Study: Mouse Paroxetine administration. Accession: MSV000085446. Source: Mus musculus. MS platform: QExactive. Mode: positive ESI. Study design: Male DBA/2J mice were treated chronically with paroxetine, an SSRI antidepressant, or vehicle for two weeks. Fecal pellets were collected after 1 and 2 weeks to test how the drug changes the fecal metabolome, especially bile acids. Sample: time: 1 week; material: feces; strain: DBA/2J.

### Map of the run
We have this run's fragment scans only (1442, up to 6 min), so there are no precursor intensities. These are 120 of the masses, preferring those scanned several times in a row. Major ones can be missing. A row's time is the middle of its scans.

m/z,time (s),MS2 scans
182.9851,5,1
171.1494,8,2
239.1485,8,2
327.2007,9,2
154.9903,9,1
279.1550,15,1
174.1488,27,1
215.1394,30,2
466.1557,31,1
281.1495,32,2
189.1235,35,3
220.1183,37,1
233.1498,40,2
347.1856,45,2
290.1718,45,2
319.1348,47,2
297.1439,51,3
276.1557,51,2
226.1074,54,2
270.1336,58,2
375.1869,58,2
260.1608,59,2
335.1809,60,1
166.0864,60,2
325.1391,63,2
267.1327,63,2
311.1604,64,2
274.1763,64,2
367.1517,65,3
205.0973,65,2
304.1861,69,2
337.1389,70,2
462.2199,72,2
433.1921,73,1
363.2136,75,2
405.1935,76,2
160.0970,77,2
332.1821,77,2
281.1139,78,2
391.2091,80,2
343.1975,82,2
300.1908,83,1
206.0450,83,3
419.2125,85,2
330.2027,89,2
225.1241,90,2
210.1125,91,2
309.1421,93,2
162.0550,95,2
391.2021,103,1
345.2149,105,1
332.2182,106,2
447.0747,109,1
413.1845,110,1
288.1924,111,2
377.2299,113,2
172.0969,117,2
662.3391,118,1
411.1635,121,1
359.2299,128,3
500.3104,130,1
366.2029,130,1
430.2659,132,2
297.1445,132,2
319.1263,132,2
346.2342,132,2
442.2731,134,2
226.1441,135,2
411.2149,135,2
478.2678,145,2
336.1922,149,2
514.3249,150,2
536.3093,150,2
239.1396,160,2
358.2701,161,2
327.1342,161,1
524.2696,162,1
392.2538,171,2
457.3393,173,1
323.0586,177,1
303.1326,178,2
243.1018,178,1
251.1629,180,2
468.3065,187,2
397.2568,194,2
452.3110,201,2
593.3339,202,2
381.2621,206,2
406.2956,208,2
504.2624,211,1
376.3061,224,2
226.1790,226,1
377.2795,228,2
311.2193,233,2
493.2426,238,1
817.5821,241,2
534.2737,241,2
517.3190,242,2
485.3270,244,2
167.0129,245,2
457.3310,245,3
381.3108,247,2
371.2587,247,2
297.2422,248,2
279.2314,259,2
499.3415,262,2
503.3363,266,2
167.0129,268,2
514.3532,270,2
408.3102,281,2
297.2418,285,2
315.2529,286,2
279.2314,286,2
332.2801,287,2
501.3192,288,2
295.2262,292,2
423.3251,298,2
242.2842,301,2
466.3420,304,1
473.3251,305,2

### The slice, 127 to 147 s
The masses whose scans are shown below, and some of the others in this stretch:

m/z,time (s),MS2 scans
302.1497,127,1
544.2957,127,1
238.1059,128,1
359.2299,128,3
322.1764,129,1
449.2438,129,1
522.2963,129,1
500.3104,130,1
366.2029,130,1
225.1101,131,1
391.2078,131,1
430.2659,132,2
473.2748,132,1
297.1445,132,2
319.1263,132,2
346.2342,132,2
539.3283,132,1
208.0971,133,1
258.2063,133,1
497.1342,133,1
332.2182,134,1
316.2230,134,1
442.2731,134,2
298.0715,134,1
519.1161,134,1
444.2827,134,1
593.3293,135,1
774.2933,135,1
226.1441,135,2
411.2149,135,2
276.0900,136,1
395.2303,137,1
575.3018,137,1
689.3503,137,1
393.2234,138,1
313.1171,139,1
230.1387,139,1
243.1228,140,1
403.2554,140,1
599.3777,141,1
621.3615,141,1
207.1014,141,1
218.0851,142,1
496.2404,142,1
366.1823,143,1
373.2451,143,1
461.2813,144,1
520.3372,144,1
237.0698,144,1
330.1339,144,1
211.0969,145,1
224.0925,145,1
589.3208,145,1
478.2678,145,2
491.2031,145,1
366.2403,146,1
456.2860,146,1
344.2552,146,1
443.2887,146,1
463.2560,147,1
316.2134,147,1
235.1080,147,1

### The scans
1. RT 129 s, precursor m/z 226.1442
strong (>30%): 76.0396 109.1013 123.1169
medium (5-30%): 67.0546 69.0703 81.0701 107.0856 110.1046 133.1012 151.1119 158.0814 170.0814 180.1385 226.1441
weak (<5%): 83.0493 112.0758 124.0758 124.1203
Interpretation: The ion is C12H20NO3+. Likely class: Carboxylic acids and derivatives.
Assigned peaks:
  67.0546 C5H7+ (C7H13NO3 lost)
  69.0703 C5H9+ (C7H11NO3 lost)
  76.0396 C2H6NO2+ (C10H14O lost)
  81.0701 C6H9+ (C6H11NO3 lost)
  107.0856 C8H11+ (C4H9NO3 lost)
  109.1013 C8H13+ (C4H7NO3 lost)
  112.0758 C6H10NO+ (C6H10O2 lost)
  123.1169 C9H15+ (C3H5NO3 lost)
  133.1012 C10H13+ (C2H7NO3 lost)
  151.1119 C10H15O+ (C2H5NO2 lost)
  158.0814 C7H12NO3+ (C5H8 lost)
  170.0814 C8H12NO3+ (C4H8 lost)
  180.1385 C11H18NO+ (CH2O2 lost)
  226.1441 C12H20NO3+ (precursor)

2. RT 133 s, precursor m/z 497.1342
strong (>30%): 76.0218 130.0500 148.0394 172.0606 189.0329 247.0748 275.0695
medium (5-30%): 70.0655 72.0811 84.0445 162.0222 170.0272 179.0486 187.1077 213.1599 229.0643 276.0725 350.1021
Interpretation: C20H25N4O9S+; most likely C20H24N4O9S as [M+H]+. No structure assigned. Likely class: Carboxylic acids and derivatives.
Assigned peaks:
  70.0655 C4H8N+
  72.0811 C4H10N+
  76.0218 C2H6NS+
  84.0445 C4H6NO+
  130.0500 C5H8NO3+
  148.0394 C8H6NO2+
  162.0222 C5H8NO3S+
  170.0272 C7H8NO2S+
  172.0606 C7H10NO4+
  187.1077 C8H15N2O3+
  350.1021 C12H20N3O7S+ (C8H5NO2 lost)

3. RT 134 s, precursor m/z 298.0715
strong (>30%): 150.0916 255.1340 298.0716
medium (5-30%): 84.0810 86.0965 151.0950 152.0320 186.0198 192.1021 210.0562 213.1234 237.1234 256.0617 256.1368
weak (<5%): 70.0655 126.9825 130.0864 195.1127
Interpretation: C11H17NNaO5S+; most likely C11H17NO5S as [M+Na]+. No structure assigned. Likely class: Carboxylic acids and derivatives. This ion alone may not settle the call.
Assigned peaks:
  70.0655 C4H8N+
  84.0810 C5H10N+
  86.0965 C5H12N+
  126.9825 C3H4NaO2S+ (C8H13NO3 lost)
  130.0864 C6H12NO2+ (C5H5NaO3S lost)
  150.0916 C9H12NO+ (C2H5NaO4S lost)
  152.0320 C5H7NNaO3+ (C6H10O2S lost)
  186.0198 C5H9NNaO3S+ (C6H8O2 lost)
  192.1021 C11H14NO2+
  210.0562 C8H13NNaO2S+ (C3H4O3 lost)
  256.0617 C9H15NNaO4S+ (C2H2O lost)
  298.0716 C11H17NNaO5S+ (precursor)

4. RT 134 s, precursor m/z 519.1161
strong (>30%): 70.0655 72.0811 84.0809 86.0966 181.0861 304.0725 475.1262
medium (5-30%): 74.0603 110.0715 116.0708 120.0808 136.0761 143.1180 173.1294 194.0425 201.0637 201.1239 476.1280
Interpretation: Elutes with scan 2, and together they fit one molecule, C20H24N4O9S, as [M+H]+ there and [M+Na]+ here. That would make the ion C20H24N4NaO9S+.
Assigned peaks:
  70.0655 C4H8N+
  72.0811 C4H10N+
  74.0603 C3H8NO+
  84.0809 C5H10N+
  86.0966 C5H12N+
  110.0715 C5H8N3+
  116.0708 C5H10NO2+
  120.0808 C8H10N+
  136.0761 C8H10NO+
  143.1180 C7H15N2O+
  181.0861 C10H13O3+
  194.0425 C7H9NNaO4+
  201.0637 C9H10N2NaO2+
  201.1239 C9H17N2O3+
  475.1262 C19H24N4NaO7S+ (CO2 lost)

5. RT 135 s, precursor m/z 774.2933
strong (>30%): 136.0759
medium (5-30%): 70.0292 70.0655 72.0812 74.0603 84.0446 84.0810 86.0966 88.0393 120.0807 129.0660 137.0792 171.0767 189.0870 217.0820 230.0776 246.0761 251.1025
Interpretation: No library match. Formula: undetermined. By mass alone: 129.0660 C5H9N2O2+, 120.0807 C8H10N+, 88.0393 C3H6NO2+, 86.0966 C5H12N+, 84.0810 C5H10N+, 84.0446 C4H6NO+, 74.0603 C3H8NO+, 72.0812 C4H10N+, 70.0655 C4H8N+, 70.0292 C3H4NO+. Often a marker: 70.0655 (proline immonium); isomers are possible.

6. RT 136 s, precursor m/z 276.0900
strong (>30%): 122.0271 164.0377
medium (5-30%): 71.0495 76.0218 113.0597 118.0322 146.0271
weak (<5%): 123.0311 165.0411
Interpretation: Appears at about the same time as scan 3, and together they fit one molecule, C11H17NO5S, as [M+Na]+ there and [M+H]+ here. So this ion is probably C11H18NO5S+.
Assigned peaks:
  71.0495 C4H7O+
  76.0218 C2H6NS+
  113.0597 C6H9O2+ (C5H9NO3S lost)
  118.0322 C4H8NOS+ (C7H10O4 lost)
  122.0271 C3H8NO2S+ (C8H10O3 lost)
  146.0271 C5H8NO2S+ (C6H10O3 lost)
  164.0377 C5H10NO3S+ (C6H8O2 lost)
Possible structures for C11H17NO5S [M+H]+ (probability):
  CC=CC(CC(=O)O)SCC(NC(C)=O)C(=O)O (in silico) 17%
  6-[(2S)-2-acetamido-2-carboxyethyl]sulfanylhex-3-enoic acid, CC(=O)NC(CSCCC=CCC(=O)O)C(=O)O 5%
  other 78%

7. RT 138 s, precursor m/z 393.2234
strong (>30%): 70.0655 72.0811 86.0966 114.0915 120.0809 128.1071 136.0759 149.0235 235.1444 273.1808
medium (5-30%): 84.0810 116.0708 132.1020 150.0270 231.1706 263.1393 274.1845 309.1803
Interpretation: C17H33N2O8+; most likely C17H32N2O8 as [M+H]+. No structure assigned.
Assigned peaks:
  70.0655 C4H8N+
  72.0811 C4H10N+
  84.0810 C5H10N+
  86.0966 C5H12N+
  114.0915 C6H12NO+
  116.0708 C5H10NO2+
  120.0809 C8H10N+
  128.1071 C7H14NO+
  132.1020 C6H14NO2+
  136.0759 C8H10NO+
  149.0235 C8H5O3+
  231.1706 C11H23N2O3+ (C6H10O5 lost)
  263.1393 C14H19N2O3+
  273.1808 C13H25N2O4+ (C4H8O4 lost)
  309.1803 C16H25N2O4+

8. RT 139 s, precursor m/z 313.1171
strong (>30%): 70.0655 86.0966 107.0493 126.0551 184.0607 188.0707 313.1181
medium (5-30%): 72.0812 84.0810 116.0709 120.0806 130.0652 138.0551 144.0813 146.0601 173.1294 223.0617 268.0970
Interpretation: C17H17N2O4+; most likely C17H16N2O4 as [M+H]+. No structure assigned.
Assigned peaks:
  70.0655 C4H8N+
  72.0812 C4H10N+
  84.0810 C5H10N+
  107.0493 C7H7O+
  116.0709 C5H10NO2+ (C12H7NO2 lost)
  120.0806 C8H10N+ (C9H7NO4 lost)
  126.0551 C6H8NO2+ (C11H9NO2 lost)
  130.0652 C9H8N+ (C8H9NO4 lost)
  138.0551 C7H8NO2+ (C10H9NO2 lost)
  144.0813 C10H10N+ (C7H7NO4 lost)
  146.0601 C9H8NO+ (C8H9NO3 lost)
  184.0607 C8H10NO4+ (C9H7N lost)
  188.0707 C11H10NO2+ (C6H7NO2 lost)
  268.0970 C16H14NO3+ (CH3NO lost)
  313.1181 C17H17N2O4+ (precursor)
Possible structures for C17H16N2O4 [M+H]+ (probability):
  Calipyridone C, Cc1cc(O)cc(=O)n1C(Cc1c[nH]c2ccccc12)C(=O)O 50%
  2-(2,6-dihydroxyanilino)-3-(1H-indol-3-yl)propanoic acid, O=C(O)C(Cc1c[nH]c2ccccc12)Nc1c(O)cccc1O 3%
  other 47%

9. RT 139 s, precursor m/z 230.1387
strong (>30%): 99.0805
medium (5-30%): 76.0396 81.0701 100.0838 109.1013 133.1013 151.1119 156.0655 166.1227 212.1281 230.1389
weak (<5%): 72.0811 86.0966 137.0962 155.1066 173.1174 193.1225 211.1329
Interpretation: The ion is C11H20NO4+. Likely class: Carboxylic acids and derivatives.
Assigned peaks:
  76.0396 C2H6NO2+ (C9H14O2 lost)
  81.0701 C6H9+ (C5H11NO4 lost)
  99.0805 C6H11O+ (C5H9NO3 lost)
  109.1013 C8H13+ (C3H7NO4 lost)
  133.1013 C10H13+
  137.0962 C9H13O+ (C2H7NO3 lost)
  151.1119 C10H15O+ (CH5NO3 lost)
  156.0655 C7H10NO3+ (C4H10O lost)
  166.1227 C10H16NO+ (CH2O2 + H2O lost)
  173.1174 C9H17O3+ (C2H3NO lost)
  212.1281 C11H18NO3+ (H2O lost)
  230.1389 C11H20NO4+ (precursor)

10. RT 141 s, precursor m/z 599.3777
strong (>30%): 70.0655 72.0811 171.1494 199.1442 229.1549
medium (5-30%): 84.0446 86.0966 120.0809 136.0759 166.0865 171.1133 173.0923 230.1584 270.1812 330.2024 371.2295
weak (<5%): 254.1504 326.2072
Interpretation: C28H51N6O8+; most likely C28H50N6O8 as [M+H]+. No structure assigned.
Assigned peaks:
  70.0655 C4H8N+
  72.0811 C4H10N+
  84.0446 C4H6NO+
  86.0966 C5H12N+
  120.0809 C8H10N+
  136.0759 C8H10NO+
  166.0865 C9H12NO2+
  171.1133 C8H15N2O2+
  171.1494 C9H19N2O+
  173.0923 C7H13N2O3+
  199.1442 C10H19N2O2+
  229.1549 C11H21N2O3+
  254.1504 C12H20N3O3+
  270.1812 C13H24N3O3+
  326.2072 C16H28N3O4+
  330.2024 C15H28N3O5+
  371.2295 C17H31N4O5+

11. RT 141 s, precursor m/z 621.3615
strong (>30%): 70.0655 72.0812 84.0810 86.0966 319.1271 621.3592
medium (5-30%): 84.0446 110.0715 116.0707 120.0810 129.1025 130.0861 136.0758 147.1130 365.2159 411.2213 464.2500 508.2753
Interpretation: Comes out with scan 10, and together they fit one molecule, C28H50N6O8, as [M+H]+ there and [M+Na]+ here. The ion is then C28H50N6NaO8+.
Assigned peaks:
  70.0655 C4H8N+
  72.0812 C4H10N+
  84.0446 C4H6NO+
  84.0810 C5H10N+
  86.0966 C5H12N+
  110.0715 C5H8N3+
  116.0707 C5H10NO2+
  120.0810 C8H10N+
  129.1025 C6H13N2O+
  130.0861 C6H12NO2+
  136.0758 C8H10NO+
  147.1130 C6H15N2O2+
  621.3592 C28H50N6NaO8+ (precursor)

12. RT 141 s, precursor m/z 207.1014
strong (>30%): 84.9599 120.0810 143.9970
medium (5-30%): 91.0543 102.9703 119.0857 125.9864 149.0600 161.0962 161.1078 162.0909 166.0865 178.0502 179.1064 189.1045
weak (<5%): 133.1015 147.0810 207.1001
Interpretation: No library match. Formula: undetermined. Neutral losses: CO to 179.1064, CH2O2 to 161.0962. By mass alone: 161.1078 C10H13N2+, 119.0857 C9H11+, 91.0543 C7H7+.

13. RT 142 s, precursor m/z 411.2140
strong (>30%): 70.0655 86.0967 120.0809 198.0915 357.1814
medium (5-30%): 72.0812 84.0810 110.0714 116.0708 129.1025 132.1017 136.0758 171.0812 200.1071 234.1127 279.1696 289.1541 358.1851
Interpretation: C20H31N2O7+; most likely C20H30N2O7 as [M+H]+. No structure assigned. Likely class: Carboxylic acids and derivatives.
Assigned peaks:
  70.0655 C4H8N+
  72.0812 C4H10N+
  84.0810 C5H10N+
  86.0967 C5H12N+
  116.0708 C5H10NO2+
  120.0809 C8H10N+
  129.1025 C6H13N2O+
  132.1017 C6H14NO2+
  136.0758 C8H10NO+
  171.0812 C12H11O+
  198.0915 C13H12NO+
  200.1071 C13H14NO+
  234.1127 C13H16NO3+ (C7H15NO4 lost)
  279.1696 C15H23N2O3+ (C5H8O4 lost)
  289.1541 C16H21N2O3+ (C4H10O4 lost)
  357.1814 C20H25N2O4+ (3 H2O lost)

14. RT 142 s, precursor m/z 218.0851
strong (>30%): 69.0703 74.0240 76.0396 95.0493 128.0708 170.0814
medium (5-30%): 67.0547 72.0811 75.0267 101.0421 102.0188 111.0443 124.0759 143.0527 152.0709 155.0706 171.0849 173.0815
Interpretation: C9H16NO3S+; most likely C9H15NO3S as [M+H]+. No structure assigned.
Assigned peaks:
  67.0547 C5H7+ (C4H9NO3S lost)
  69.0703 C5H9+ (C4H7NO3S lost)
  72.0811 C4H10N+ (C5H6O3S lost)
  74.0240 C2H4NO2+ (C7H12OS lost)
  75.0267 C3H7S+ (C6H9NO3 lost)
  76.0396 C2H6NO2+ (C7H10OS lost)
  95.0493 C6H7O+ (C3H9NO2S lost)
  101.0421 C5H9S+ (C4H7NO3 lost)
  102.0188 C3H4NO3+ (C6H12S lost)
  111.0443 C6H7O2+ (C3H9NOS lost)
  124.0759 C7H10NO+ (C2H6O2S lost)
  128.0708 C6H10NO2+ (C3H6OS lost)
  143.0527 C7H11OS+ (C2H5NO2 lost)
  152.0709 C8H10NO2+
  155.0706 C8H11O3+ (CH5NS lost)
  170.0814 C8H12NO3+ (CH4S lost)

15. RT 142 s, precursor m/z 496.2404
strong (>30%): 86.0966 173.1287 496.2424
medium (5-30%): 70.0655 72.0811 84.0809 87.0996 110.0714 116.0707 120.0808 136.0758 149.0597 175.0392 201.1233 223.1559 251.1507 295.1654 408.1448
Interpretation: Best ion formula, uncertain: C22H34N5O8+. This spectrum alone may not be enough to confirm it.
Assigned peaks:
  70.0655 C4H8N+
  72.0811 C4H10N+
  84.0809 C5H10N+
  86.0966 C5H12N+
  110.0714 C5H8N3+
  116.0707 C5H10NO2+
  120.0808 C8H10N+
  136.0758 C8H10NO+
  149.0597 C9H9O2+
  173.1287 C8H17N2O2+
  175.0392 C10H7O3+
  201.1233 C9H17N2O3+
  223.1559 C11H19N4O+
  251.1507 C12H19N4O2+
  295.1654 C15H23N2O4+
  496.2424 C22H34N5O8+ (precursor)
Possible structures for C22H33N5O8 [M+H]+ (probability):
  CC(C)C(NC(=O)C(N)CO)C(=O)NC(CO)C(=O)NC(Cc1ccccc1)C(=O)NCC(=O)O (in silico) 14%
  other 86%

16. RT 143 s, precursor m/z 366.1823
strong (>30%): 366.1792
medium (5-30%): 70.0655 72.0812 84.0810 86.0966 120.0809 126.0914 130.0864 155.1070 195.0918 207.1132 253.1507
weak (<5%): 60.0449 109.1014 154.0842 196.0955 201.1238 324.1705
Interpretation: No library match. Candidate ion formulas, none certain: C21H24N3O3+ 0.10. Neutral losses: C2H2O to 324.1705. By mass alone: 155.1070 C9H15O2+, 120.0809 C8H10N+, 109.1014 C8H13+, 86.0966 C5H12N+, 84.0810 C5H10N+, 72.0812 C4H10N+, 70.0655 C4H8N+, 60.0449 C2H6NO+. Often a marker: 120.0809 (phenylalanine immonium), 86.0966 (leucine or isoleucine immonium), 84.0810 (lysine or pipecolate immonium); isomers are possible.

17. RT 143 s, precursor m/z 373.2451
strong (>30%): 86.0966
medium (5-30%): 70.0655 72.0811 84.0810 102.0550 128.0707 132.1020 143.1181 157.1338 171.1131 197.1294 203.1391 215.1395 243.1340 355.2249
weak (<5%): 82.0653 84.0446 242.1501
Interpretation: C17H33N4O5+; most likely C17H32N4O5 as [M+H]+. No structure assigned. Likely class: Polypeptides.
Assigned peaks:
  70.0655 C4H8N+
  72.0811 C4H10N+
  82.0653 C5H8N+
  84.0446 C4H6NO+
  84.0810 C5H10N+
  86.0966 C5H12N+
  102.0550 C4H8NO2+
  128.0707 C6H10NO2+
  132.1020 C6H14NO2+
  143.1181 C7H15N2O+
  157.1338 C8H17N2O+
  171.1131 C8H15N2O2+
  197.1294 C10H17N2O2+ (C7H16N2O3 lost)
  203.1391 C9H19N2O3+ (C8H14N2O2 lost)
  215.1395 C10H19N2O3+ (C7H14N2O2 lost)
  242.1501 C11H20N3O3+ (C6H13NO2 lost)
  243.1340 C11H19N2O4+ (C6H14N2O lost)

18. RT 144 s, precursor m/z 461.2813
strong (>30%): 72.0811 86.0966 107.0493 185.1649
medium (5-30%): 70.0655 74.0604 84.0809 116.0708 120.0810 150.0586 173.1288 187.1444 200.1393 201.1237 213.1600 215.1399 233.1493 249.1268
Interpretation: C21H41N4O5S+; most likely C21H40N4O5S as [M+H]+. No structure assigned.
Assigned peaks:
  70.0655 C4H8N+
  72.0811 C4H10N+
  74.0604 C3H8NO+
  84.0809 C5H10N+
  86.0966 C5H12N+
  107.0493 C7H7O+
  116.0708 C5H10NO2+
  120.0810 C8H10N+
  150.0586 C5H12NO2S+
  173.1288 C8H17N2O2+
  185.1649 C10H21N2O+
  187.1444 C9H19N2O2+
  200.1393 C9H18N3O2+
  201.1237 C9H17N2O3+
  213.1600 C11H21N2O2+
  215.1399 C10H19N2O3+
  233.1493 C10H21N2O4+

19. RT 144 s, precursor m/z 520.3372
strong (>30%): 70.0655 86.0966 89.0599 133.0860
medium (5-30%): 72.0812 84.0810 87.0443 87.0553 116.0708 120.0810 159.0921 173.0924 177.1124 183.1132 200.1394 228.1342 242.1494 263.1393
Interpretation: Best ion formula, uncertain: C22H50NO12+. Likely class: Organooxygen compounds.
Assigned peaks:
  87.0443 C4H7O2+
  89.0599 C4H9O2+
  133.0860 C6H13O3+
  177.1124 C8H17O4+

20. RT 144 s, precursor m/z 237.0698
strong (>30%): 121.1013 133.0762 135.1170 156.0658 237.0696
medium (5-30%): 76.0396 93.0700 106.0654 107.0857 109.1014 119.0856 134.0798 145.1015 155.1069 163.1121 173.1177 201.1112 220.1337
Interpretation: Best ion formula, uncertain: C11H13N2O2S+. This spectrum alone may not be enough to confirm it.
Assigned peaks:
  76.0396 C2H6NO2+ (C9H7NS lost)
  93.0700 C7H9+ (C4H4N2O2S lost)
  106.0654 C7H8N+ (C4H5NO2S lost)
  107.0857 C8H11+ (C3H2N2O2S lost)
  109.1014 C8H13+ (C3N2O2S lost)
  119.0856 C9H11+ (C2H2N2O2S lost)
  121.1013 C9H13+ (C2N2O2S lost)
  133.0762 C8H9N2+ (C3H4O2S lost)
  145.1015 C11H13+ (N2O2S lost)
  237.0696 C11H13N2O2S+ (precursor)

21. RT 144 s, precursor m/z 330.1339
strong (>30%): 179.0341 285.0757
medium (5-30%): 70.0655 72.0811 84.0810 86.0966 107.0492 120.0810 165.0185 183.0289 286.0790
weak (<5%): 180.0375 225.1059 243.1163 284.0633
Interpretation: C18H20NO5+; most likely C18H19NO5 as [M+H]+. No structure assigned.
Assigned peaks:
  70.0655 C4H8N+
  72.0811 C4H10N+
  84.0810 C5H10N+
  86.0966 C5H12N+
  107.0492 C7H7O+
  120.0810 C8H10N+
  165.0185 C8H5O4+ (C10H15NO lost)
  179.0341 C9H7O4+ (C9H13NO lost)
  183.0289 C8H7O5+ (C10H13N lost)
  285.0757 C16H13O5+ (C2H7N lost)
Possible structures for C18H19NO5 [M+H]+ (probability):
  CN(C)Cc1c(O)cc2c(c1O)C(=O)C(c1ccc(O)cc1)CO2 (in silico) 7%
  CN(C)Cc1c(O)cc2c(c1O)C(=O)CC(c1ccc(O)cc1)O2 (in silico) 4%
  other 89%

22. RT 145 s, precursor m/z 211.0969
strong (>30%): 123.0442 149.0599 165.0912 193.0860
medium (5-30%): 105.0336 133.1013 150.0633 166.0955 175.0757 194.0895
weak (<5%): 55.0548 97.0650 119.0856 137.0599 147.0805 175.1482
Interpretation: C11H15O4+; most likely C11H14O4 as [M+H]+. No structure assigned.
Assigned peaks:
  55.0548 C4H7+ (C7H8O4 lost)
  105.0336 C7H5O+ (C4H10O3 lost)
  123.0442 C7H7O2+ (C4H8O2 lost)
  133.1013 C10H13+ (CH2O4 lost)
  149.0599 C9H9O2+ (C2H6O2 lost)
  165.0912 C10H13O2+ (CH2O2 lost)
  175.0757 C11H11O2+ (2 H2O lost)
  193.0860 C11H13O3+ (H2O lost)
Possible structures for C11H14O4 [M+H]+ (probability):
  O=C(O)CCCCc1cc(O)cc(O)c1 42%
  5-34DiHydroxyPhenylValeric acid, O=C(O)CCCCc1ccc(O)c(O)c1 8%
  other 50%

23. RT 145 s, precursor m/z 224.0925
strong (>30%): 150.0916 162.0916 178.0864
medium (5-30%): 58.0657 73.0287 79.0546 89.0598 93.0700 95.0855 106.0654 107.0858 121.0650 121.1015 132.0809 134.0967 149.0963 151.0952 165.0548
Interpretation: C11H14NO4+; most likely C11H13NO4 as [M+H]+. No structure assigned.
Assigned peaks:
  58.0657 C3H8N+ (C8H6O4 lost)
  73.0287 C3H5O2+ (C8H9NO2 lost)
  79.0546 C6H7+ (C5H7NO4 lost)
  89.0598 C4H9O2+ (C7H5NO2 lost)
  93.0700 C7H9+ (C4H5NO4 lost)
  95.0855 C7H11+ (C4H3NO4 lost)
  106.0654 C7H8N+ (C4H6O4 lost)
  107.0858 C8H11+ (C3H3NO4 lost)
  121.0650 C8H9O+ (C3H5NO3 lost)
  121.1015 C9H13+ (C2HNO4 lost)
  132.0809 C9H10N+ (C2H4O4 lost)
  134.0967 C9H12N+ (C2H2O4 lost)
  149.0963 C10H13O+ (CHNO3 lost)
  150.0916 C9H12NO+ (C2H2O3 lost)
  162.0916 C10H12NO+ (CH2O3 lost)
  165.0548 C9H9O3+ (C2H5NO lost)
  178.0864 C10H12NO2+ (CH2O2 lost)
Possible structures for C11H13NO4 [M+H]+ (probability):
  O=C(O)CN1C(=O)C2C3CCC(C3)C2C1=O 14%
  other 86%

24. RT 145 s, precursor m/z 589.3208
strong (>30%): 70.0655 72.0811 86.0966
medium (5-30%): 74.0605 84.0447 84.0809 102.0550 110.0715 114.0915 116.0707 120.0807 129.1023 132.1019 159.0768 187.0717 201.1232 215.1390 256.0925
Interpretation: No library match. Formula: undetermined. By mass alone: 120.0807 C8H10N+, 116.0707 C5H10NO2+, 102.0550 C4H8NO2+, 86.0966 C5H12N+, 84.0809 C5H10N+, 84.0447 C4H6NO+, 74.0605 C3H8NO+, 72.0811 C4H10N+, 70.0655 C4H8N+. Often a marker: 120.0807 (phenylalanine immonium), 86.0966 (leucine or isoleucine immonium), 84.0809 (lysine or pipecolate immonium); isomers are possible.

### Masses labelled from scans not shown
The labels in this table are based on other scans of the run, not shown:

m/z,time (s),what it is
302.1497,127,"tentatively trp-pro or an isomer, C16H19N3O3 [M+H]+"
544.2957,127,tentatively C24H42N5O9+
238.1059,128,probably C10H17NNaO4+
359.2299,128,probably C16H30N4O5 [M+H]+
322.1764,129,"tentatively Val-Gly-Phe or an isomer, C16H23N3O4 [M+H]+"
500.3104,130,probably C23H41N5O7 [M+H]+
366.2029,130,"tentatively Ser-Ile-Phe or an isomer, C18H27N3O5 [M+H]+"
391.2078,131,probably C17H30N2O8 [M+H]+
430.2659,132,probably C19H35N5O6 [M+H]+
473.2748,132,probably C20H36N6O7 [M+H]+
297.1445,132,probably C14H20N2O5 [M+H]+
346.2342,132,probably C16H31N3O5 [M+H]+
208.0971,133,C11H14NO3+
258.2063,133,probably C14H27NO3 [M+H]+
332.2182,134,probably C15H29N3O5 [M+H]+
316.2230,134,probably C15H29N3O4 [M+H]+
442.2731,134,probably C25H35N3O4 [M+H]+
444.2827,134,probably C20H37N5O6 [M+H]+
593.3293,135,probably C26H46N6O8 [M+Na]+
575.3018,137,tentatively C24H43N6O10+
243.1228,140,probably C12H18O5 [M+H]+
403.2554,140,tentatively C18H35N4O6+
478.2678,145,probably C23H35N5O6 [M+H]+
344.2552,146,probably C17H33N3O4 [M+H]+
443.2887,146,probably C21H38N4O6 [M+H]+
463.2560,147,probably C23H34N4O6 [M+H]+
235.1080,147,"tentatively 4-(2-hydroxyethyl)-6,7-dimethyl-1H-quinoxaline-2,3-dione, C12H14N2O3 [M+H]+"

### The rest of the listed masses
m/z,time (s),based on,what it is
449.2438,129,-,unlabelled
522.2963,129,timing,probably [M+Na]+ of the molecule that gives 500.3104 (C23H41N5O7)
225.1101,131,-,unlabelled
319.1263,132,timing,probably [M+Na]+ of the molecule that gives 297.1445 (C14H20N2O5)
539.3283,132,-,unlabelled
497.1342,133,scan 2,probably C20H24N4O9S [M+H]+
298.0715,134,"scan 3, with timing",probably [M+Na]+ of the molecule that gives 276.0900 (C11H17NO5S)
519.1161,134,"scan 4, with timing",probably [M+Na]+ of the molecule that gives 497.1342 (C20H24N4O9S)
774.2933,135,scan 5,unlabelled
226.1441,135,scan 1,C12H20NO3+
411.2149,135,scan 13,probably C20H30N2O7 [M+H]+
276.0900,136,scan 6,probably C11H17NO5S [M+H]+
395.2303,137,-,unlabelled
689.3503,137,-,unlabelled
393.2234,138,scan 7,probably C17H32N2O8 [M+H]+
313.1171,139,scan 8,probably C17H16N2O4 [M+H]+
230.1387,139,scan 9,C11H20NO4+
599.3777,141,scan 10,probably C28H50N6O8 [M+H]+
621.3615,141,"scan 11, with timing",probably [M+Na]+ of the molecule that gives 599.3777 (C28H50N6O8)
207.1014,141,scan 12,unlabelled
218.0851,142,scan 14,probably C9H15NO3S [M+H]+
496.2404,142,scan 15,tentatively C22H34N5O8+
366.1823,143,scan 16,unlabelled
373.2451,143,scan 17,probably C17H32N4O5 [M+H]+
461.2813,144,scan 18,probably C21H40N4O5S [M+H]+
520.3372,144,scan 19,tentatively C22H50NO12+
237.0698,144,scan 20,tentatively C11H13N2O2S+
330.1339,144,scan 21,probably C18H19NO5 [M+H]+
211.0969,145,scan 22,probably C11H14O4 [M+H]+
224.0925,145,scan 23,probably C11H13NO4 [M+H]+
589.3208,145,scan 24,unlabelled
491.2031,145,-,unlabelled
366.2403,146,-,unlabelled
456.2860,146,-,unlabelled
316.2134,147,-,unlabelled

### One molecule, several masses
- At 130 s, 2 masses probably come from one molecule, C23H41N5O7: 500.3104 [M+H]+ and 522.2963 [M+Na]+.
- At 132 s, 2 masses probably come from one molecule, C14H20N2O5: 297.1445 [M+H]+ and 319.1263 [M+Na]+.
- At 133 s, 2 masses probably come from one molecule, C20H24N4O9S: 497.1342 [M+H]+ and 519.1161 [M+Na]+.
- At 136 s, 2 masses probably come from one molecule, C11H17NO5S: 276.0900 [M+H]+ and 298.0715 [M+Na]+.
- At 141 s, 2 masses probably come from one molecule, C28H50N6O8: 599.3777 [M+H]+ and 621.3615 [M+Na]+.